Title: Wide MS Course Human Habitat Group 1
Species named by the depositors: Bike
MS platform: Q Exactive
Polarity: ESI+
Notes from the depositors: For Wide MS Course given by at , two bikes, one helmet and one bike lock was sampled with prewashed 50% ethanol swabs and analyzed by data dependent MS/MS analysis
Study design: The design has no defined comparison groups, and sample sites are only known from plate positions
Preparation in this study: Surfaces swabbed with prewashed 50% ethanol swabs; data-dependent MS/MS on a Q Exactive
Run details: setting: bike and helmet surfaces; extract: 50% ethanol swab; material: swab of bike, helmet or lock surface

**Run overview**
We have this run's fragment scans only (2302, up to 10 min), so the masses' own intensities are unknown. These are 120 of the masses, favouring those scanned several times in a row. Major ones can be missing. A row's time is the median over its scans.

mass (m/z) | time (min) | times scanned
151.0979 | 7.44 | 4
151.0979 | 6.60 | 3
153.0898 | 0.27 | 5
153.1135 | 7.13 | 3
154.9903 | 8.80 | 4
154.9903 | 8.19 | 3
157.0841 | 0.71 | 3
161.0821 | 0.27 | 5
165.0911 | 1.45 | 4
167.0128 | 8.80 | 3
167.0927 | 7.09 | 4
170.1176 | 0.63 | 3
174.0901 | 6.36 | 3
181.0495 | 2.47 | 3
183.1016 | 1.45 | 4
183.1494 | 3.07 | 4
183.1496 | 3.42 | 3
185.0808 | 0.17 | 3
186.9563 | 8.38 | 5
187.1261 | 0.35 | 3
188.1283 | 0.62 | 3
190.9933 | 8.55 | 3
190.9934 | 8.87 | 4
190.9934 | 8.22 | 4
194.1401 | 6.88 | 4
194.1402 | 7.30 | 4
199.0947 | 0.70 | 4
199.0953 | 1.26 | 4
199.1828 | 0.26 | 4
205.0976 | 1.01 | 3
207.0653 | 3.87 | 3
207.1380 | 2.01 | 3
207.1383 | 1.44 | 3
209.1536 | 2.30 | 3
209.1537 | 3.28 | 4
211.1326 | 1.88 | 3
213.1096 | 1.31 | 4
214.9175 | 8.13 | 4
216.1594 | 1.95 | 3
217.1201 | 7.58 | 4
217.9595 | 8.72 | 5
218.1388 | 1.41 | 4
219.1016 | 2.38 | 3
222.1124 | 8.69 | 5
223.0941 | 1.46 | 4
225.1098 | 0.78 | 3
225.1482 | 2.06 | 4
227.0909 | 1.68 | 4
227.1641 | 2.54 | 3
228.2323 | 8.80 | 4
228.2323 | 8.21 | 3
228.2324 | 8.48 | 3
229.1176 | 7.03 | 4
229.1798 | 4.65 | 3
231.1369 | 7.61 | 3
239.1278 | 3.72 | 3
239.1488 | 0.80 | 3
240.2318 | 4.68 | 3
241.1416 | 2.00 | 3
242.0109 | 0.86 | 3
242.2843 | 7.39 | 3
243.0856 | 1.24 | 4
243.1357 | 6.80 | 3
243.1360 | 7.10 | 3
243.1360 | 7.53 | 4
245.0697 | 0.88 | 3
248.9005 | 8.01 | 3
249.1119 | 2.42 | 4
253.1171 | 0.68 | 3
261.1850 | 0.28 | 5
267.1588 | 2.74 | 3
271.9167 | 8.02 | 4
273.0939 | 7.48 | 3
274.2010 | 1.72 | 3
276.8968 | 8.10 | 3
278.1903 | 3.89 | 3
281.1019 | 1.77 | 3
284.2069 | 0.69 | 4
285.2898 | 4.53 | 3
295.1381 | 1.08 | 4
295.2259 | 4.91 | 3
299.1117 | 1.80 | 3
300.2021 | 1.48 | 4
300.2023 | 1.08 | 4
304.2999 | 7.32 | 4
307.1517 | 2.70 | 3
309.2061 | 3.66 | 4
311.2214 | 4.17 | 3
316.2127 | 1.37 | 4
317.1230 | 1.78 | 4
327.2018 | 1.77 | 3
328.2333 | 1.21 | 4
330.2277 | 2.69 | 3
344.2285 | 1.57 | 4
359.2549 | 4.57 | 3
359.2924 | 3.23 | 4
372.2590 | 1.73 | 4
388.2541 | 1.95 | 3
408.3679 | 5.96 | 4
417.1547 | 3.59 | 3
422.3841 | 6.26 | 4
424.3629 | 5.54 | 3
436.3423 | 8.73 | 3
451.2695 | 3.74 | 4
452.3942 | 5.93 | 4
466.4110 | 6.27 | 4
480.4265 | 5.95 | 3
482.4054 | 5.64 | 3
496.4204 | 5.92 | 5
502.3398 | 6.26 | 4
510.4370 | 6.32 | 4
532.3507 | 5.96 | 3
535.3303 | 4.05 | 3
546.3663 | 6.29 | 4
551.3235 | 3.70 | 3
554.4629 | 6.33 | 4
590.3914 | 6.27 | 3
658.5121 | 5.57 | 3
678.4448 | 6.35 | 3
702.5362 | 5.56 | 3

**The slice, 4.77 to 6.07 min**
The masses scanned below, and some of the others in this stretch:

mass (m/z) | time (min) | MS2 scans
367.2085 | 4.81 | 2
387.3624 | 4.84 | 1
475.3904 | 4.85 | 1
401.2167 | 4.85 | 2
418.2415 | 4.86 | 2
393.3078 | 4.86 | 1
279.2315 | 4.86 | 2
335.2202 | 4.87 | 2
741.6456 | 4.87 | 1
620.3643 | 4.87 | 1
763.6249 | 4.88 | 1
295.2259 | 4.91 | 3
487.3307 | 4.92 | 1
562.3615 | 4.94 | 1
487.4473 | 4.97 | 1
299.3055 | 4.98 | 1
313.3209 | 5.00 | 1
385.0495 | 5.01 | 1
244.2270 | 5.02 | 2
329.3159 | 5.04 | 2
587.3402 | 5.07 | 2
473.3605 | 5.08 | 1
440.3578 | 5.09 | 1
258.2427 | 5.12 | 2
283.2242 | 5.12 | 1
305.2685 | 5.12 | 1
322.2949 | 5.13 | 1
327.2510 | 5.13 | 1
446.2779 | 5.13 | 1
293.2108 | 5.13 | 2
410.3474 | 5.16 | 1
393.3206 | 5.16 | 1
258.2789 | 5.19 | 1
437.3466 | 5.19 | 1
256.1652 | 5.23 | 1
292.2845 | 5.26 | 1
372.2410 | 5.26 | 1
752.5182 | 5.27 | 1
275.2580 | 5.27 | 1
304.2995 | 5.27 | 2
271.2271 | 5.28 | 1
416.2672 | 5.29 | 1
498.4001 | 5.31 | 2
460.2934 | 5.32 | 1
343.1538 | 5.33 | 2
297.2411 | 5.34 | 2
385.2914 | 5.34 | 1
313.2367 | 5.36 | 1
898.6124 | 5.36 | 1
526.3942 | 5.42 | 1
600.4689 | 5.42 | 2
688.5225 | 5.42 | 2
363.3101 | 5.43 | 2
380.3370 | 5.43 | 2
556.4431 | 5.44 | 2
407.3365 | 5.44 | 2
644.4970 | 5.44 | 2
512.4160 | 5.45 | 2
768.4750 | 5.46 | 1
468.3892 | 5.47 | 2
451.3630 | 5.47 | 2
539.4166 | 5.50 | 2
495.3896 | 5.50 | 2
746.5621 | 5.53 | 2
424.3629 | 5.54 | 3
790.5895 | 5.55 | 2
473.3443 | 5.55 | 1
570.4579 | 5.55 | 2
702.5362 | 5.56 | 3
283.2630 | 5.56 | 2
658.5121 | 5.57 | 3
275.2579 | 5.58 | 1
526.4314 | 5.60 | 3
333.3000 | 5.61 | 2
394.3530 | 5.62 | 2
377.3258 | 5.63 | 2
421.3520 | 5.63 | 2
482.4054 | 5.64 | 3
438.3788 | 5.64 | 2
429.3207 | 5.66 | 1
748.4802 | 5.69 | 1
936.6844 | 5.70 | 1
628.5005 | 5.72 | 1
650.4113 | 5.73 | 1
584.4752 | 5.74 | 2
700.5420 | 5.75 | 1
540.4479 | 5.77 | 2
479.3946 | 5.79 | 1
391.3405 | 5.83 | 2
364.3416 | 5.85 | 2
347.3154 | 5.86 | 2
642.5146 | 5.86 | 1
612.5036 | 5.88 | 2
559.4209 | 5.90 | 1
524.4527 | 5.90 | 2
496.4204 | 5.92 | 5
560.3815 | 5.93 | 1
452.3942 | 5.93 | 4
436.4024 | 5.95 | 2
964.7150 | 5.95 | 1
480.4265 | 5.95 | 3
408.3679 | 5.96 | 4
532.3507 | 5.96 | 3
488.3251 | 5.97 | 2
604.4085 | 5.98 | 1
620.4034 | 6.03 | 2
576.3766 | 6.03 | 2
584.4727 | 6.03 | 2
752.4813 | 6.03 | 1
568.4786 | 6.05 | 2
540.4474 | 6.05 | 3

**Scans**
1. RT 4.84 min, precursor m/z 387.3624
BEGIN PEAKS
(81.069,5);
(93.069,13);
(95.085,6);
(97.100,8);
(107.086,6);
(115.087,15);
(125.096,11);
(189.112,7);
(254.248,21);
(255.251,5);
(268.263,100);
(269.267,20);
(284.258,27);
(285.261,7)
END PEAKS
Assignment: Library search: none. No confident formula. Low-mass fragments fit 125.096 C8H13O+, 115.087 C5H11N2O+, 107.086 C8H11+, 81.069 C6H9+.

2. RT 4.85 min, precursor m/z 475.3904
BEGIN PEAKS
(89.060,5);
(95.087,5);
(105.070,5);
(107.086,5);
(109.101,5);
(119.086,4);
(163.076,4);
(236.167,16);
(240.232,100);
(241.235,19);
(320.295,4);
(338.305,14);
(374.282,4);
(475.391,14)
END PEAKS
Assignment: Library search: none. Formula candidates: C29H51N2O3+, score 0.15. Low-mass fragments fit 109.101 C8H13+, 107.086 C8H11+, 105.070 C8H9+, 89.060 C4H9O2+.

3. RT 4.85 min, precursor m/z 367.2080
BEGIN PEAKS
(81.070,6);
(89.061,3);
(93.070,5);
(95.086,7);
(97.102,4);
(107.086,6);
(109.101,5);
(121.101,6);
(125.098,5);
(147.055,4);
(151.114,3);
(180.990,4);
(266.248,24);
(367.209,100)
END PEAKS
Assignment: Composition C18H32NaO6+; not identified further. This ion alone may not settle the call.

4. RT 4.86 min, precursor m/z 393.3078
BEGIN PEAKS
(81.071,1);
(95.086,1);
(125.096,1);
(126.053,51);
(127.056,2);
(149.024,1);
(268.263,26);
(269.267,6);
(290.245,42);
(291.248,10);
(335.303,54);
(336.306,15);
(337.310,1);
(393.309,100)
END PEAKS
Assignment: Likely Myristamidopropyl betaine, CCCCCCCCCCCCCC(=O)NCCC[N+](C)(C)CC(=O)[O-] or a close isomer (C21H42N2O3, [M+Na]+). Likely class: Carboxylic acids and derivatives.
Peak assignments:
393.309 precursor
335.303 C19H40N2NaO+ (loss of C2H2O2)
290.245 C17H33NNaO+
268.263 C17H34NO+
126.053 C4H9NNaO2+

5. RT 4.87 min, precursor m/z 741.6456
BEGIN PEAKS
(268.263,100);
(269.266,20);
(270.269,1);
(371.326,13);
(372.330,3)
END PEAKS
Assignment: Tentative composition C42H85N4O6+.
Peak assignments:
371.326 C21H43N2O3+
268.263 C17H34NO+

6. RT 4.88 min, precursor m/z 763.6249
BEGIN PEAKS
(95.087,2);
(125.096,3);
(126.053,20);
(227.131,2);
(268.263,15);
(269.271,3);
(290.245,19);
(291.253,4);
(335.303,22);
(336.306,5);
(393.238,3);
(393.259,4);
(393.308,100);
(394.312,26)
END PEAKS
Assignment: Comes out with scan 4, and together they fit one molecule, C21H42N2O3, as [M+Na]+ there and [2M+Na]+ here. So this ion is probably C42H84N4NaO6+.
Peak assignments:
268.263 C17H34NO+
126.053 C4H9NNaO2+

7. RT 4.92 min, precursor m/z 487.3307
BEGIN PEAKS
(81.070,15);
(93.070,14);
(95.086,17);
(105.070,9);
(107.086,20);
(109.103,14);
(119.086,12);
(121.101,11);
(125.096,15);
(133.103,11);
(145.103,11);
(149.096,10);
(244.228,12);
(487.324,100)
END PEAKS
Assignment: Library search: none. No confident formula. Low-mass fragments fit 149.096 C10H13O+, 125.096 C8H13O+, 121.101 C9H13+, 119.086 C9H11+, 107.086 C8H11+, 105.070 C8H9+, 95.086 C7H11+, 93.070 C7H9+, 81.070 C6H9+.

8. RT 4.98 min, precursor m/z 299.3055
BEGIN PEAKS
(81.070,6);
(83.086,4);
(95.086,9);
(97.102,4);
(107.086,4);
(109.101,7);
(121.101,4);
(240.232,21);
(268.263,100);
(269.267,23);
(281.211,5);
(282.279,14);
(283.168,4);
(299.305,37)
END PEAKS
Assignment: C18H39N2O+; most likely C18H38N2O as [M+H]+. No structure assigned.
Peak assignments:
299.305 precursor
282.279 C18H36NO+ (loss of NH3)
268.263 C17H34NO+ (loss of CH5N)
240.232 C15H30NO+ (loss of C3H9N)
109.101 C8H13+
107.086 C8H11+
97.102 C7H13+
95.086 C7H11+
83.086 C6H11+
81.070 C6H9+

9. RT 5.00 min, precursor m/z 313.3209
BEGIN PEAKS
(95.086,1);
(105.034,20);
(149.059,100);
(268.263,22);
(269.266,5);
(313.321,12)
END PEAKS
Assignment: Tentative composition C19H41N2O+. Much of the strong signal is not assigned to this ion.

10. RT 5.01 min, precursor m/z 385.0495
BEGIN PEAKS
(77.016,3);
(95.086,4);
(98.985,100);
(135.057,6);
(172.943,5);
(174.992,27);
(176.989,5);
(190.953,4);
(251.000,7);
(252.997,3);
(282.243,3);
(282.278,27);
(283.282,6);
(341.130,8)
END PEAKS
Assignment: C12H25Cl3O5P+; most likely C12H24Cl3O5P as [M+H]+. No structure assigned.

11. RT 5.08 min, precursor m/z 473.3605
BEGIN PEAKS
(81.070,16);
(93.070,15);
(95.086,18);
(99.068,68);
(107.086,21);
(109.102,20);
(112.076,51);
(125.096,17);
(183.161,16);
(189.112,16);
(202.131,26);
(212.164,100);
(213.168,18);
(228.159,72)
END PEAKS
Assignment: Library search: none. No confident formula. Low-mass fragments fit 125.096 C8H13O+, 112.076 C6H10NO+, 109.102 C8H13+, 107.086 C8H11+, 95.086 C7H11+, 93.070 C7H9+, 81.070 C6H9+.

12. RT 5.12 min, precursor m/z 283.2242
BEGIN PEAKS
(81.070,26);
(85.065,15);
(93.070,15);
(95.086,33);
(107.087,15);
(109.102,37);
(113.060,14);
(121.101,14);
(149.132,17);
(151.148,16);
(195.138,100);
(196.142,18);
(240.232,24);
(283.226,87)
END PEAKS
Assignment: Composition C15H32NaO3+; not identified further. This ion alone may not settle the call.

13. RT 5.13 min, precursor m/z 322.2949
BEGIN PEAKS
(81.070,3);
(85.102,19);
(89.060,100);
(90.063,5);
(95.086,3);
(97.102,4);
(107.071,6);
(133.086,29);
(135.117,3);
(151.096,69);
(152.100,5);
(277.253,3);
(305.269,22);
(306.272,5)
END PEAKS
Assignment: Tentatively 2-[2-(2-undecoxyethoxy)ethoxy]ethanol, CCCCCCCCCCCOCCOCCOCCO or a related isomer (C17H36O4, [M+NH4]+). Likely class: Organooxygen compounds.
Peak assignments:
305.269 C17H37O4+ (loss of NH3)
151.096 C6H15O4+
107.071 C4H11O3+
85.102 C6H13+

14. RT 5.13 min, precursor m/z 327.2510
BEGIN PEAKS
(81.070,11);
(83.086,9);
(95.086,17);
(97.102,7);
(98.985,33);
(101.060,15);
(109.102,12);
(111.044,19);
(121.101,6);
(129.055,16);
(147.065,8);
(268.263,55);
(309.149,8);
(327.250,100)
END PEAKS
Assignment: Elutes with scan 13, and the two masses fit one molecule, C17H36O4, as [M+NH4]+ there and [M+Na]+ here. Going by this scan only: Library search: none. No confident formula. Low-mass fragments fit 121.101 C9H13+, 111.044 C6H7O2+, 109.102 C8H13+, 101.060 C5H9O2+, 97.102 C7H13+, 95.086 C7H11+, 83.086 C6H11+, 81.070 C6H9+.

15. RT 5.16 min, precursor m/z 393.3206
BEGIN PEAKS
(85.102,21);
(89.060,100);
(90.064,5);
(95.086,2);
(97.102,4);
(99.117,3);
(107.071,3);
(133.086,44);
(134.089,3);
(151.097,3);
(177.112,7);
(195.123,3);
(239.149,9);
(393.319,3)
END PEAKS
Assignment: Tentatively 2-[2-[2-[2-(2-undecoxyethoxy)ethoxy]ethoxy]ethoxy]ethanol, CCCCCCCCCCCOCCOCCOCCOCCOCCO or a related isomer (C21H44O6, [M+H]+). Likely class: Organooxygen compounds.
Peak assignments:
393.319 precursor
239.149 C10H23O6+
85.102 C6H13+

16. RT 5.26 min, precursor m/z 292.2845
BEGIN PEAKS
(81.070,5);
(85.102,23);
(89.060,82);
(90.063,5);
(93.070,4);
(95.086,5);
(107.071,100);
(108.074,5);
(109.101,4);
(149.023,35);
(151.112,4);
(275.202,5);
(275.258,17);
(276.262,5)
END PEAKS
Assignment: Tentatively 2-(2-dodecoxyethoxy)ethanol, CCCCCCCCCCCCOCCOCCO or a related isomer (C16H34O3, [M+NH4]+). Likely class: Organooxygen compounds.
Peak assignments:
275.258 C16H35O3+ (loss of NH3)
107.071 C4H11O3+
95.086 C7H11+
85.102 C6H13+
81.070 C6H9+

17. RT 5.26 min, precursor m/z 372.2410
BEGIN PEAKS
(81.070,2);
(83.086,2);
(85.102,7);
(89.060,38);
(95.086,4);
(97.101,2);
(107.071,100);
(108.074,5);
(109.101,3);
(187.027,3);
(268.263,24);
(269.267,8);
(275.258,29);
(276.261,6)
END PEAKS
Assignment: Likely 2-(2-dodecoxyethoxy)ethyl hydrogen sulfate, CCCCCCCCCCCCOCCOCCOS(=O)(=O)O or a close isomer (C16H34O6S, [M+NH4]+). Likely class: Organic sulfuric acids and derivatives.
Peak assignments:
275.258 C16H35O3+ (loss of H3NO3S)
107.071 C4H11O3+
89.060 C4H9O2+
85.102 C6H13+

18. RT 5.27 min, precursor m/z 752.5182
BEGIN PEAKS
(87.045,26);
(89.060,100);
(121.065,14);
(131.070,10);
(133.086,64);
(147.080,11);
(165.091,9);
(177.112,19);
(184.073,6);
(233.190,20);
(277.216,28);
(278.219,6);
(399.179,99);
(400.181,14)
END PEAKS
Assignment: Tentatively CC(C)(C)CC(C)(C)c1ccc(OCCOCCOCCOCCOCCOCCOCCOCCOCCOCCOCCOCCO)cc1 (C38H70O13, [M+NH4]+).
Peak assignments:
277.216 C18H29O2+
233.190 C16H25O+
177.112 C8H17O4+
165.091 C10H13O2+
147.080 C10H11O+
133.086 C6H13O3+
131.070 C6H11O3+
121.065 C8H9O+
89.060 C4H9O2+
87.045 C4H7O2+
Structure candidates for C38H70O13 [M+NH4]+, most likely first:
CC(C)(C)CC(C)(C)c1ccc(OCCOCCOCCOCCOCCOCCOCCOCCOCCOCCOCCOCCO)cc1, p=0.55
CCCCCCCCc1ccc(OCCOCCOCCOCCOCCOCCOCCOCCOCCOCCOCCOCCO)cc1, p=0.08
something else, p=0.37

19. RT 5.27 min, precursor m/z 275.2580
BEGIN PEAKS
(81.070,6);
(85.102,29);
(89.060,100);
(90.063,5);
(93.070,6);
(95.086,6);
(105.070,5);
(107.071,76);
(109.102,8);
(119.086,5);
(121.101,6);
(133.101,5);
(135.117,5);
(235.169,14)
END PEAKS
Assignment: Appears at about the same time as scan 16, and the two masses fit one molecule, C16H34O3, as [M+NH4]+ there and [M+H]+ here. Likely 2-(2-dodecoxyethoxy)ethanol, CCCCCCCCCCCCOCCOCCO or a close isomer (C16H34O3, [M+H]+). Likely class: Organooxygen compounds.
Peak assignments:
135.117 C10H15+
121.101 C9H13+
109.102 C8H13+
107.071 C4H11O3+
95.086 C7H11+
93.070 C7H9+
85.102 C6H13+
81.070 C6H9+

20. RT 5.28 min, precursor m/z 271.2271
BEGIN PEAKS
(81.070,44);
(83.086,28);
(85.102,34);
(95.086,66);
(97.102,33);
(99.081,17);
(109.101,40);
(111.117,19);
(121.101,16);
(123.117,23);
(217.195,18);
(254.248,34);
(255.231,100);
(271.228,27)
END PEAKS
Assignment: Composition C16H31O3+; not identified further.
Peak assignments:
271.228 precursor
217.195 C16H25+ (loss of 3 H2O)
123.117 C9H15+
121.101 C9H13+
111.117 C8H15+
109.101 C8H13+
99.081 C6H11O+
97.102 C7H13+
95.086 C7H11+
85.102 C6H13+
83.086 C6H11+
81.070 C6H9+

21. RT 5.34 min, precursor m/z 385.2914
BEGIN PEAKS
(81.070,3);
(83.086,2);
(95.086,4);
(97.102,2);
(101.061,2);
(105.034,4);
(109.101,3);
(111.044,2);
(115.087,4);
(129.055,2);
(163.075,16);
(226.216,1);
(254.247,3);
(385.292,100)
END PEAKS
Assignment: Composition C20H42NaO5+; not identified further. This ion alone may not settle the call.

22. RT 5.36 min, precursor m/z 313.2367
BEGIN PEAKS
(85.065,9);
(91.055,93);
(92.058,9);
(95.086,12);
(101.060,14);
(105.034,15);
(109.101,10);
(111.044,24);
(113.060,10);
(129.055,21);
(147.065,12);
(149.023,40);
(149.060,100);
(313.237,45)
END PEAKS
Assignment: C18H33O4+; most likely C18H32O4 as [M+H]+. No structure assigned. A better scan would help confirm this.
Peak assignments:
313.237 precursor
149.060 C9H9O2+
147.065 C6H11O4+
129.055 C6H9O3+
113.060 C6H9O2+
111.044 C6H7O2+
109.101 C8H13+
105.034 C7H5O+
101.060 C5H9O2+
95.086 C7H11+
91.055 C7H7+
85.065 C5H9O+

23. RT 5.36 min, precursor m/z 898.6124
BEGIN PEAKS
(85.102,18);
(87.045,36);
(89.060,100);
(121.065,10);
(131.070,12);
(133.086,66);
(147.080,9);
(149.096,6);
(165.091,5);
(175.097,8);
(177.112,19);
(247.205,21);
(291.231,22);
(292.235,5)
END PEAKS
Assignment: Tentatively CCCCCCCCCc1ccc(OCCOCCOCCOCCOCCOCCOCCOCCOCCOCCOCCOCCOCCOCCOCCO)cc1 or a related isomer (C45H84O16, [M+NH4]+).
Peak assignments:
291.231 C19H31O2+
247.205 C17H27O+
177.112 C8H17O4+
175.097 C8H15O4+
165.091 C10H13O2+
149.096 C10H13O+
147.080 C10H11O+
133.086 C6H13O3+
131.070 C6H11O3+
121.065 C8H9O+
89.060 C4H9O2+
87.045 C4H7O2+
85.102 C6H13+
Structure candidates for C45H84O16 [M+NH4]+, most likely first:
CCCCCCCCCc1ccc(OCCOCCOCCOCCOCCOCCOCCOCCOCCOCCOCCOCCOCCOCCOCCO)cc1, p=0.39
CCC(C)CCC(CC)c1ccc(OCCOCCOCCOCCOCCOCCOCCOCCOCCOCCOCCOCCOCCOCCOCCO)cc1, p=0.04
something else, p=0.57

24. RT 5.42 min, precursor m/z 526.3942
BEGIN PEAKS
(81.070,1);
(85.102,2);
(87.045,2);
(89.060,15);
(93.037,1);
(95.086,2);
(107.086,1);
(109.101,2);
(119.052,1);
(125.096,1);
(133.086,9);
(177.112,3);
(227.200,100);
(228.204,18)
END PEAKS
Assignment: Likely CCCCCCCCCCCC(=O)OCCOCCOCCOCCOCCOCCOCCO or a close isomer (C26H52O9, [M+NH4]+). Likely class: Fatty Acyls.
Peak assignments:
227.200 C14H27O2+
133.086 C6H13O3+
89.060 C4H9O2+

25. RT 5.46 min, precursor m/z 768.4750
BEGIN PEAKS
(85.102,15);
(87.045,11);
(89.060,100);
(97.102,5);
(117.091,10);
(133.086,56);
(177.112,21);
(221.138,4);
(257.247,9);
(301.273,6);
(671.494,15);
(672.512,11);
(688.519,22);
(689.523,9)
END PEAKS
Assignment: C34H74NO15S+; most likely C34H70O15S as [M+NH4]+. No structure assigned.
Peak assignments:
671.494 C34H71O12+ (loss of H3NO3S)
301.273 C18H37O3+
257.247 C16H33O2+
221.138 C10H21O5+
177.112 C8H17O4+
133.086 C6H13O3+
117.091 C6H13O2+
97.102 C7H13+
89.060 C4H9O2+
87.045 C4H7O2+
85.102 C6H13+
Structure candidates for C34H70O15S [M+NH4]+, most likely first:
CCCCCCCCCCCCOCCOCCOCCOCCOCCOCCOCCOCCOCCOCCOCCOS(=O)(=O)O, p=0.47
something else, p=0.53

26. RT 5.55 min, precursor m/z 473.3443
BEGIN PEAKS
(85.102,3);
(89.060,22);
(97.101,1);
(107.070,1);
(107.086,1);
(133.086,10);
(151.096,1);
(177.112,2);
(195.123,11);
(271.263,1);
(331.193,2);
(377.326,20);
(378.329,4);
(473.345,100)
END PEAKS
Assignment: Tentatively Hexaethylene glycol monododecyl ether, CCCCCCCCCCCCOCCOCCOCCOCCOCCOCCO or a related isomer (C24H50O7, [M+Na]+). Likely class: Organooxygen compounds. This ion alone may not settle the call.
Peak assignments:
473.345 precursor
377.326 C21H45O5+ (loss of C3H5NaO2)
195.123 C8H19O5+
151.096 C6H15O4+
107.070 C4H11O3+
85.102 C6H13+

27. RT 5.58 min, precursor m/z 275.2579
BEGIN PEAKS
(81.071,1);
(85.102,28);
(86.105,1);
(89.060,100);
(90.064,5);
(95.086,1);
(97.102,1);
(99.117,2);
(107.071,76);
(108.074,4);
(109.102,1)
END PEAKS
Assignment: Likely 2-(2-dodecoxyethoxy)ethanol, CCCCCCCCCCCCOCCOCCO or a close isomer (C16H34O3, [M+H]+). Likely class: Organooxygen compounds.
Peak assignments:
107.071 C4H11O3+
85.102 C6H13+

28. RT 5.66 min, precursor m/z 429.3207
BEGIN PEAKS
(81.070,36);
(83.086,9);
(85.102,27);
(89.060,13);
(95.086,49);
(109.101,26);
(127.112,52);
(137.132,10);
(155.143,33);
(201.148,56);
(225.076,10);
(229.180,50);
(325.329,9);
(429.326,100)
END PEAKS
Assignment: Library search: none. Formula candidates: C24H45O6+, score 0.80. The first would be C24H44O6 as [M+H]+. Under C24H45O6+: assigned product ions: 229.180 C13H25O3+, 201.148 C11H21O3+, 155.143 C10H19O+, 137.132 C10H17+, 127.112 C8H15O+, 109.101 C8H13+, 95.086 C7H11+, 85.102 C6H13+, 83.086 C6H11+, 81.070 C6H9+.

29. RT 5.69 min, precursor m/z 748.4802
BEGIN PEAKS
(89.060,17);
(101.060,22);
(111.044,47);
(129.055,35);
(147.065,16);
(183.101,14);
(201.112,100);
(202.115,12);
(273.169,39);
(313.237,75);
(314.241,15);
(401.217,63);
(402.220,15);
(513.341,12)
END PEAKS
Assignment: C38H70NO13+; most likely C38H66O13 as [M+NH4]+. No structure assigned.
Peak assignments:
513.341 C28H49O8+
401.217 C20H33O8+
313.237 C18H33O4+
273.169 C14H25O5+
201.112 C10H17O4+
183.101 C10H15O3+
147.065 C6H11O4+
129.055 C6H9O3+
111.044 C6H7O2+
101.060 C5H9O2+
89.060 C4H9O2+

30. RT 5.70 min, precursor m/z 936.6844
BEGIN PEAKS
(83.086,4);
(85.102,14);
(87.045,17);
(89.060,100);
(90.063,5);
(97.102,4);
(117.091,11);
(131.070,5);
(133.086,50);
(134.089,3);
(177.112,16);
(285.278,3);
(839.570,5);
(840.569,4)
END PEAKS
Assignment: Tentatively CCCCCCCCCCCCCCOCCOCCOCCOCCOCCOCCOCCOCCOCCOCCOCCOCCOCCOCCOCCOCCO or a related isomer (C46H94O17, [M+NH4]+). Likely class: Organooxygen compounds.
Peak assignments:
177.112 C8H17O4+
133.086 C6H13O3+
131.070 C6H11O3+
117.091 C6H13O2+
97.102 C7H13+
89.060 C4H9O2+
87.045 C4H7O2+
85.102 C6H13+
Structure candidates for C46H94O17 [M+NH4]+, most likely first:
CCCCCCCCCCCCCCOCCOCCOCCOCCOCCOCCOCCOCCOCCOCCOCCOCCOCCOCCOCCOCCO, p=0.41
something else, p=0.59

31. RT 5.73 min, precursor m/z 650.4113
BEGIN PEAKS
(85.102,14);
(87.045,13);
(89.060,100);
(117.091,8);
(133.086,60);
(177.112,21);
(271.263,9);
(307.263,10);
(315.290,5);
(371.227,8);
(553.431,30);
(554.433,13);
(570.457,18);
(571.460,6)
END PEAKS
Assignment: Tentatively CCCCCCCCCCCCCOCCOCCOCCOCCOCCOCCOCCOCCOS(=O)(=O)O or a related isomer (C29H60O12S, [M+NH4]+).
Peak assignments:
553.431 C29H61O9+ (loss of H3NO3S)
371.227 C16H35O9+
315.290 C19H39O3+
307.263 C20H35O2+
271.263 C17H35O2+
177.112 C8H17O4+
133.086 C6H13O3+
117.091 C6H13O2+
89.060 C4H9O2+
87.045 C4H7O2+
85.102 C6H13+
Structure candidates for C29H60O12S [M+NH4]+, most likely first:
CCCCCCCCCCCCCOCCOCCOCCOCCOCCOCCOCCOCCOS(=O)(=O)O, p=0.40
something else, p=0.60

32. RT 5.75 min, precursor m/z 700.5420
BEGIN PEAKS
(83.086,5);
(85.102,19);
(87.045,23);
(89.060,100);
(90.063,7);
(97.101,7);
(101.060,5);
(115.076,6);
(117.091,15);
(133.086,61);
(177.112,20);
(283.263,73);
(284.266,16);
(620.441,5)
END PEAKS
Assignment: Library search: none. No confident formula. Low-mass fragments fit 117.091 C6H13O2+, 115.076 C6H11O2+, 97.101 C7H13+, 89.060 C4H9O2+, 87.045 C4H7O2+, 85.102 C6H13+.

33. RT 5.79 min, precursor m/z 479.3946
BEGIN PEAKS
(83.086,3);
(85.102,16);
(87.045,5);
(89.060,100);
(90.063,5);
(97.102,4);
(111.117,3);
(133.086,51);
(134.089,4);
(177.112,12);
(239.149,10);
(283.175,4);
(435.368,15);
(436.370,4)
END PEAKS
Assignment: Tentatively 3,6,9,12,15,18-Hexaoxadotriacontan-1-ol, CCCCCCCCCCCCCCOCCOCCOCCOCCOCCOCCO or a related isomer (C26H54O7, [M+H]+). Likely class: Organooxygen compounds.
Peak assignments:
435.368 C24H51O6+ (loss of C2H4O)
239.149 C10H23O6+
87.045 C4H7O2+
85.102 C6H13+

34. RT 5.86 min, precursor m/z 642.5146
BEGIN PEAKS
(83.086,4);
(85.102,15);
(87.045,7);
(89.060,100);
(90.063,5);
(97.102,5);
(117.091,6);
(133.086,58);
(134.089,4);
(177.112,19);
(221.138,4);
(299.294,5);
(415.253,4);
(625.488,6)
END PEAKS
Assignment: Tentatively CCCCCCCCCCCCCCCOCCOCCOCCOCCOCCOCCOCCOCCOCCO or a related isomer (C33H68O10, [M+NH4]+). Likely class: Organooxygen compounds.
Peak assignments:
625.488 C33H69O10+ (loss of NH3)
299.294 C19H39O2+
177.112 C8H17O4+
133.086 C6H13O3+
117.091 C6H13O2+
97.102 C7H13+
89.060 C4H9O2+
87.045 C4H7O2+
85.102 C6H13+

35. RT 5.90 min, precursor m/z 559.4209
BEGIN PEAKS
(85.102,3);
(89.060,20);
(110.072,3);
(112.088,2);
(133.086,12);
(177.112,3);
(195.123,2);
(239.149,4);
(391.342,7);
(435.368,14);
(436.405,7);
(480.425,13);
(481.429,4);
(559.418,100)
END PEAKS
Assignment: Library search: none. No confident formula. Low-mass fragments fit 110.072 C5H8N3+, 89.060 C4H9O2+, 85.102 C6H13+.

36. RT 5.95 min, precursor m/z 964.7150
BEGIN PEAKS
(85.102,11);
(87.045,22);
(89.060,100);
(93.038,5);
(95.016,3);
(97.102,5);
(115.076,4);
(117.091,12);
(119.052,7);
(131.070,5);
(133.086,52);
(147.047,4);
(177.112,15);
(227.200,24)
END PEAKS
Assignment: Tentatively CCCCCCCCCCCCCCCCOCCOCCOCCOCCOCCOCCOCCOCCOCCOCCOCCOCCOCCOCCOCCOCCO or a related isomer (C48H98O17, [M+NH4]+). Likely class: Organooxygen compounds.
Peak assignments:
227.200 C14H27O2+
177.112 C8H17O4+
133.086 C6H13O3+
131.070 C6H11O3+
117.091 C6H13O2+
115.076 C6H11O2+
97.102 C7H13+
89.060 C4H9O2+
87.045 C4H7O2+
85.102 C6H13+

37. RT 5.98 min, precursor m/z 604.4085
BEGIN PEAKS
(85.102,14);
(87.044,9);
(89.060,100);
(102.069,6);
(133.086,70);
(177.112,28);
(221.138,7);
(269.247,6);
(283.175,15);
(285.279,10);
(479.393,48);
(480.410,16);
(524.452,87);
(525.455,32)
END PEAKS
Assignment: Tentative composition C28H62NO10S+. This spectrum alone may not be enough to confirm it.
Peak assignments:
479.393 C26H55O7+
285.279 C18H37O2+
283.175 C12H27O7+
269.247 C17H33O2+
221.138 C10H21O5+
177.112 C8H17O4+
133.086 C6H13O3+
89.060 C4H9O2+
87.044 C4H7O2+
85.102 C6H13+
Structure candidates for C28H58O10S [M+NH4]+, most likely first:
CCCCCCCCCCCCCCCCOCCOCCOCCOCCOCCOCCOS(=O)(=O)O, p=0.42
something else, p=0.58

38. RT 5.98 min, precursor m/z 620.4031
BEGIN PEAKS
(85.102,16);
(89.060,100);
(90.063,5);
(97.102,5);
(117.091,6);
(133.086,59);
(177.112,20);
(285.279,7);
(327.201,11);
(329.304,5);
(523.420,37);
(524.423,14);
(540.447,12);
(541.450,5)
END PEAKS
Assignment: Likely CCCCCCCCCCCCCCOCCOCCOCCOCCOCCOCCOCCOS(=O)(=O)O or a close isomer (C28H58O11S, [M+NH4]+). Likely class: Organic sulfuric acids and derivatives.
Peak assignments:
523.420 C28H59O8+ (loss of H3NO3S)
329.304 C20H41O3+
285.279 C18H37O2+
177.112 C8H17O4+
133.086 C6H13O3+
117.091 C6H13O2+
97.102 C7H13+
89.060 C4H9O2+
85.102 C6H13+

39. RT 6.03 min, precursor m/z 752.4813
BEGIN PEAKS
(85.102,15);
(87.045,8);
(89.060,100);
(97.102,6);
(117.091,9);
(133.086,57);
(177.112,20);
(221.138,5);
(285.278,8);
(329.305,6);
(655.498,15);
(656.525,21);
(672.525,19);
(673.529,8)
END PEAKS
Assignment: Tentatively CCCCCCCCCCCCCCOCCOCCOCCOCCOCCOCCOCCOCCOCCOCCOS(=O)(=O)O or a related isomer (C34H70O14S, [M+NH4]+).
Peak assignments:
655.498 C34H71O11+ (loss of H3NO3S)
329.305 C20H41O3+
285.278 C18H37O2+
221.138 C10H21O5+
177.112 C8H17O4+
133.086 C6H13O3+
117.091 C6H13O2+
97.102 C7H13+
89.060 C4H9O2+
87.045 C4H7O2+
85.102 C6H13+

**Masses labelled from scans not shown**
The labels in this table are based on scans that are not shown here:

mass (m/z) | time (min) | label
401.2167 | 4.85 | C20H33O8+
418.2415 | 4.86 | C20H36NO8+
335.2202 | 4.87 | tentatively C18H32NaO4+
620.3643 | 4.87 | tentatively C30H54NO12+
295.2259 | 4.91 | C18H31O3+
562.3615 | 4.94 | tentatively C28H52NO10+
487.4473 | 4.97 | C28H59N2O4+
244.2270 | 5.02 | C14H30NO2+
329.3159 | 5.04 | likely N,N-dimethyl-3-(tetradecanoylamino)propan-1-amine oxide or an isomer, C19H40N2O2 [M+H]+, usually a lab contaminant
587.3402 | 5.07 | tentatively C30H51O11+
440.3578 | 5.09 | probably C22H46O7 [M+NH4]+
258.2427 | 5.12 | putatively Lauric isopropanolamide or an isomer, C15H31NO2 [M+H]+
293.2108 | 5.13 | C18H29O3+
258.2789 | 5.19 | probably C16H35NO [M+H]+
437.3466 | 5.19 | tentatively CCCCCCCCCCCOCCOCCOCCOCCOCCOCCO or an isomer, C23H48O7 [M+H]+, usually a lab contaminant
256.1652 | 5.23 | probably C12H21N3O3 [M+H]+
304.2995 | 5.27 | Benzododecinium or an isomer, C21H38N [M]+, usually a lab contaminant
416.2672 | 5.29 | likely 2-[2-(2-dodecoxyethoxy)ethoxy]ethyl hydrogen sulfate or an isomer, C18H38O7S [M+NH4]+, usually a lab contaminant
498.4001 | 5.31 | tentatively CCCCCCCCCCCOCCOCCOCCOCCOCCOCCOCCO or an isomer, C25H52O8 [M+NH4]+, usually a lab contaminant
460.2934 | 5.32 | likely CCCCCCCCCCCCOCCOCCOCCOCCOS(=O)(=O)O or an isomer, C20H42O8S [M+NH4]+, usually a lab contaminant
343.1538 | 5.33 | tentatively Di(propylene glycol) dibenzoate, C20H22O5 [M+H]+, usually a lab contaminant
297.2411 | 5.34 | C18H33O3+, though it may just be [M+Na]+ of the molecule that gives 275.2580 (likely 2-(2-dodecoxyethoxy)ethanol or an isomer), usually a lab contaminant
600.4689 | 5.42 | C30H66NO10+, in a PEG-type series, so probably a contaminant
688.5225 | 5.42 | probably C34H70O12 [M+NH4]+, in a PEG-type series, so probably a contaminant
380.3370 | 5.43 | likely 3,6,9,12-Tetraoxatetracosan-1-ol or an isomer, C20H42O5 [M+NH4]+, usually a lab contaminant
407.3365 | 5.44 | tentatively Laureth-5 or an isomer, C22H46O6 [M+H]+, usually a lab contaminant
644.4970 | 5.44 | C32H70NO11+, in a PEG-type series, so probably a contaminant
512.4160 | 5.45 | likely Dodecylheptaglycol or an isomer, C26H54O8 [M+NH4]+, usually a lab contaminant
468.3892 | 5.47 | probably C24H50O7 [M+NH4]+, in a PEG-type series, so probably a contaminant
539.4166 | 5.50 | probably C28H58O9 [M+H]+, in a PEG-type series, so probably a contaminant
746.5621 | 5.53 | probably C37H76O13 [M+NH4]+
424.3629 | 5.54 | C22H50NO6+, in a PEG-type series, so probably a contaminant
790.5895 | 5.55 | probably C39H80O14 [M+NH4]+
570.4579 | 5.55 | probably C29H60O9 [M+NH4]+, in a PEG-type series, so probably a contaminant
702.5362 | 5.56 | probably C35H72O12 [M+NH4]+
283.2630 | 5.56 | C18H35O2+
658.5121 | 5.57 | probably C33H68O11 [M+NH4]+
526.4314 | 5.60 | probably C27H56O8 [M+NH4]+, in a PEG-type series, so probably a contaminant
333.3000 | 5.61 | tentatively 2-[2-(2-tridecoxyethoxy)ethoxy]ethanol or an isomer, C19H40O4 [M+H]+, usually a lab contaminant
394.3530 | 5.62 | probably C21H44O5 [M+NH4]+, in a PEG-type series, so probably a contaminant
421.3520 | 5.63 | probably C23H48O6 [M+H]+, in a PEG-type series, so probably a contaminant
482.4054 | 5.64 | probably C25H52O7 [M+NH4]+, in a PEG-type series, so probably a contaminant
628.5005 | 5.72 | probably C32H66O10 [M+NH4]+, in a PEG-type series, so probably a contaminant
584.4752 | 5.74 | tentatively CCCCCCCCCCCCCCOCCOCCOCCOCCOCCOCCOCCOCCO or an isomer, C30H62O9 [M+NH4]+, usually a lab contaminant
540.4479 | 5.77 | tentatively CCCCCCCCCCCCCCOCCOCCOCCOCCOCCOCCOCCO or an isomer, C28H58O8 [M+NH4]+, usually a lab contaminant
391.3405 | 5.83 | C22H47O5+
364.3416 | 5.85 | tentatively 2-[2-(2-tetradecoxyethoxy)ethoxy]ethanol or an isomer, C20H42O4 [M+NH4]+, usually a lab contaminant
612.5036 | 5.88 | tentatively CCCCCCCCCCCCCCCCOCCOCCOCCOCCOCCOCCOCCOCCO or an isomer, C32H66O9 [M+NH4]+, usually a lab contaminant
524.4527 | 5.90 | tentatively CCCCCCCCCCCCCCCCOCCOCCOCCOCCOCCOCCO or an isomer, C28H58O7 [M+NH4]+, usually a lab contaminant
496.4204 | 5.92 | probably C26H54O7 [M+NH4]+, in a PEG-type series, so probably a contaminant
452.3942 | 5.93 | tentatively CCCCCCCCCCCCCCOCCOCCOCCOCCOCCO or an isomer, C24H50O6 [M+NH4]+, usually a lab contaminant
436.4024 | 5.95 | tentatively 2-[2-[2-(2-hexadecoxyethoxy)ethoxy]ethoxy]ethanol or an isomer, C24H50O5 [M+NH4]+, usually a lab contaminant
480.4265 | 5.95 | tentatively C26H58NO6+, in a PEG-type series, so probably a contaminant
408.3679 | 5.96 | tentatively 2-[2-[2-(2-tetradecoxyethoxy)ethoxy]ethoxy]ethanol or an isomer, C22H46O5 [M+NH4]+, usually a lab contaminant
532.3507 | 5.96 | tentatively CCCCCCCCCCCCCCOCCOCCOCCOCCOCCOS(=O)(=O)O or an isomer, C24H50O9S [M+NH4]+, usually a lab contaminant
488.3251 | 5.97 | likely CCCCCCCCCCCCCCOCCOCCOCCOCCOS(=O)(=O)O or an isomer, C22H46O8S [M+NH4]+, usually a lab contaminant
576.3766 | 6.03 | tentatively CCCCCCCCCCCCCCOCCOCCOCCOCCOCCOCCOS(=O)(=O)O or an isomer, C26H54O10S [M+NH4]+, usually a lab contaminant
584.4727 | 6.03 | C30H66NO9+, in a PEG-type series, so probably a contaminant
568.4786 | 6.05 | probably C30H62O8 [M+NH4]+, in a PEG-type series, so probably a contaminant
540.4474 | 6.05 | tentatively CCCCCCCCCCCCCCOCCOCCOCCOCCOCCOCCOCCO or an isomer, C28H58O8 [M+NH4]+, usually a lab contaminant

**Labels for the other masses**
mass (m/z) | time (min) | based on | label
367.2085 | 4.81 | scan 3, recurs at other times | probably C18H32NaO6+ (perhaps background, or a peak's tail)
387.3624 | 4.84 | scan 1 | no label
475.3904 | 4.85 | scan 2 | no label
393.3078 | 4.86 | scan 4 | likely Myristamidopropyl betaine or an isomer, C21H42N2O3 [M+Na]+, usually a lab contaminant
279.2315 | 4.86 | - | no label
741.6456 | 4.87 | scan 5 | tentatively C42H85N4O6+
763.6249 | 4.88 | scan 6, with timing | probably [2M+Na]+ of the molecule that gives 393.3078 (likely Myristamidopropyl betaine or an isomer), usually a lab contaminant
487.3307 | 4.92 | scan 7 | no label
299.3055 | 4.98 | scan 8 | probably C18H38N2O [M+H]+
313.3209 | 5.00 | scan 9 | tentatively C19H41N2O+ (the spectrum may be mixed)
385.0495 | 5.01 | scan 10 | probably C12H24Cl3O5P [M+H]+
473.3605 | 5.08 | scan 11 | no label
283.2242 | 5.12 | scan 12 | probably C15H32NaO3+
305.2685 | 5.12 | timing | probably [M+H]+ of the molecule that gives 322.2949 (tentatively 2-[2-(2-undecoxyethoxy)ethoxy]ethanol or an isomer), usually a lab contaminant
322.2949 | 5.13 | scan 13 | tentatively 2-[2-(2-undecoxyethoxy)ethoxy]ethanol or an isomer, C17H36O4 [M+NH4]+, usually a lab contaminant
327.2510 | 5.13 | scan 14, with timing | probably [M+Na]+ of the molecule that gives 322.2949 (tentatively 2-[2-(2-undecoxyethoxy)ethoxy]ethanol or an isomer), usually a lab contaminant
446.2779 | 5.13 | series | probably a PEG-type polymer or detergent, in a series 44.026 Da apart in neutral mass
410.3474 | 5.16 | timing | probably [M+NH4]+ of the molecule that gives 393.3206 (C21H44O6), usually a lab contaminant
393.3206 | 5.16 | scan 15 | tentatively 2-[2-[2-[2-(2-undecoxyethoxy)ethoxy]ethoxy]ethoxy]ethanol or an isomer, C21H44O6 [M+H]+, usually a lab contaminant
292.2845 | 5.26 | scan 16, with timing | probably [M+NH4]+ of the molecule that gives 275.2580 (likely 2-(2-dodecoxyethoxy)ethanol or an isomer), usually a lab contaminant
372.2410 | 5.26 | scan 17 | likely 2-(2-dodecoxyethoxy)ethyl hydrogen sulfate or an isomer, C16H34O6S [M+NH4]+, usually a lab contaminant
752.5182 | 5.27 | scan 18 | tentatively CC(C)(C)CC(C)(C)c1ccc(OCCOCCOCCOCCOCCOCCOCCOCCOCCOCCOCCOCCO)cc1, C38H70O13 [M+NH4]+, usually a lab contaminant
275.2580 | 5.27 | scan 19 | likely 2-(2-dodecoxyethoxy)ethanol or an isomer, C16H34O3 [M+H]+, usually a lab contaminant
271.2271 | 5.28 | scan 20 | C16H31O3+
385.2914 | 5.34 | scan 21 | probably C20H42NaO5+
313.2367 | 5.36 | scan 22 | probably C18H32O4 [M+H]+
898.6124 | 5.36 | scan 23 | tentatively CCCCCCCCCc1ccc(OCCOCCOCCOCCOCCOCCOCCOCCOCCOCCOCCOCCOCCOCCOCCO)cc1 or an isomer, C45H84O16 [M+NH4]+, usually a lab contaminant
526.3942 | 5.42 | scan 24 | likely CCCCCCCCCCCC(=O)OCCOCCOCCOCCOCCOCCOCCO or an isomer, C26H52O9 [M+NH4]+, usually a lab contaminant
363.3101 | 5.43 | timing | probably [M+H]+ of the molecule that gives 380.3370 (likely 3,6,9,12-Tetraoxatetracosan-1-ol or an isomer), usually a lab contaminant
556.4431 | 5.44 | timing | probably [M+NH4]+ of the molecule that gives 539.4166 (C28H58O9), in a PEG-type series, so probably a contaminant
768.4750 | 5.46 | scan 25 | probably C34H70O15S [M+NH4]+, in a PEG-type series, so probably a contaminant
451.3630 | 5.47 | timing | probably [M+H]+ of the molecule that gives 473.3443 (tentatively Hexaethylene glycol monododecyl ether or an isomer), usually a lab contaminant
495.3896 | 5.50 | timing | probably [M+H]+ of the molecule that gives 512.4160 (likely Dodecylheptaglycol or an isomer), usually a lab contaminant
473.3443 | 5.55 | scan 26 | tentatively Hexaethylene glycol monododecyl ether or an isomer, C24H50O7 [M+Na]+, usually a lab contaminant
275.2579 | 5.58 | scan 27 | likely 2-(2-dodecoxyethoxy)ethanol or an isomer, C16H34O3 [M+H]+, usually a lab contaminant
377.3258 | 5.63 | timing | probably [M+H]+ of the molecule that gives 394.3530 (C21H44O5), in a PEG-type series, so probably a contaminant
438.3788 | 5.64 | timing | probably [M+NH4]+ of the molecule that gives 421.3520 (C23H48O6), in a PEG-type series, so probably a contaminant
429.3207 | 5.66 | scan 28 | no label
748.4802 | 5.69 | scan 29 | probably C38H66O13 [M+NH4]+
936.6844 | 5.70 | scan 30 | tentatively CCCCCCCCCCCCCCOCCOCCOCCOCCOCCOCCOCCOCCOCCOCCOCCOCCOCCOCCOCCOCCO or an isomer, C46H94O17 [M+NH4]+, usually a lab contaminant
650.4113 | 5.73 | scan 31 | tentatively CCCCCCCCCCCCCOCCOCCOCCOCCOCCOCCOCCOCCOS(=O)(=O)O or an isomer, C29H60O12S [M+NH4]+, usually a lab contaminant
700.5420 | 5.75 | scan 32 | no label
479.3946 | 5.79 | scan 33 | tentatively 3,6,9,12,15,18-Hexaoxadotriacontan-1-ol or an isomer, C26H54O7 [M+H]+, usually a lab contaminant
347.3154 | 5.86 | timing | probably [M+H]+ of the molecule that gives 364.3416 (tentatively 2-[2-(2-tetradecoxyethoxy)ethoxy]ethanol or an isomer), usually a lab contaminant
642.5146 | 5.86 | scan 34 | tentatively CCCCCCCCCCCCCCCOCCOCCOCCOCCOCCOCCOCCOCCOCCO or an isomer, C33H68O10 [M+NH4]+, usually a lab contaminant
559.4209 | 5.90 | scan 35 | no label
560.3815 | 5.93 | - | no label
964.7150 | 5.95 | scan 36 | tentatively CCCCCCCCCCCCCCCCOCCOCCOCCOCCOCCOCCOCCOCCOCCOCCOCCOCCOCCOCCOCCOCCO or an isomer, C48H98O17 [M+NH4]+, usually a lab contaminant
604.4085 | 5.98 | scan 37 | tentatively C28H62NO10S+
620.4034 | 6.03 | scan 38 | likely CCCCCCCCCCCCCCOCCOCCOCCOCCOCCOCCOCCOS(=O)(=O)O or an isomer, C28H58O11S [M+NH4]+, usually a lab contaminant
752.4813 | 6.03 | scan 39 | tentatively CCCCCCCCCCCCCCOCCOCCOCCOCCOCCOCCOCCOCCOCCOCCOS(=O)(=O)O or an isomer, C34H70O14S [M+NH4]+, usually a lab contaminant

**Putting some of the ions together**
- At 4.86 min, 2 masses probably come from one molecule, likely Myristamidopropyl betaine or an isomer (C21H42N2O3), usually a lab contaminant: 393.3078 [M+Na]+ and 763.6249 [2M+Na]+.
- At 5.13 min, 3 masses probably come from one molecule, tentatively 2-[2-(2-undecoxyethoxy)ethoxy]ethanol or an isomer (C17H36O4), usually a lab contaminant: 322.2949 [M+NH4]+, 305.2685 [M+H]+ and 327.2510 [M+Na]+.
- At 5.16 min, 2 masses probably come from one molecule, tentatively 2-[2-[2-[2-(2-undecoxyethoxy)ethoxy]ethoxy]ethoxy]ethanol or an isomer (C21H44O6), usually a lab contaminant: 393.3206 [M+H]+ and 410.3474 [M+NH4]+.
- At 5.27 min, 2 masses probably come from one molecule, likely 2-(2-dodecoxyethoxy)ethanol or an isomer (C16H34O3), usually a lab contaminant: 275.2580 [M+H]+ and 292.2845 [M+NH4]+.
- At 5.43 min, 2 masses probably come from one molecule, likely 3,6,9,12-Tetraoxatetracosan-1-ol or an isomer (C20H42O5), usually a lab contaminant: 380.3370 [M+NH4]+ and 363.3101 [M+H]+.
- At 5.45 min, 2 masses probably come from one molecule, likely Dodecylheptaglycol or an isomer (C26H54O8), usually a lab contaminant: 512.4160 [M+NH4]+ and 495.3896 [M+H]+.
- At 5.50 min, 2 masses probably come from one molecule, C28H58O9, in a PEG-type series, so probably a contaminant: 539.4166 [M+H]+ and 556.4431 [M+NH4]+.
- At 5.55 min, 2 masses probably come from one molecule, tentatively Hexaethylene glycol monododecyl ether or an isomer (C24H50O7), usually a lab contaminant: 473.3443 [M+Na]+ and 451.3630 [M+H]+.
- At 5.62 min, 2 masses probably come from one molecule, C21H44O5, in a PEG-type series, so probably a contaminant: 394.3530 [M+NH4]+ and 377.3258 [M+H]+.
- At 5.63 min, 2 masses probably come from one molecule, C23H48O6, in a PEG-type series, so probably a contaminant: 421.3520 [M+H]+ and 438.3788 [M+NH4]+.
- At 5.85 min, 2 masses probably come from one molecule, tentatively 2-[2-(2-tetradecoxyethoxy)ethoxy]ethanol or an isomer (C20H42O4), usually a lab contaminant: 364.3416 [M+NH4]+ and 347.3154 [M+H]+.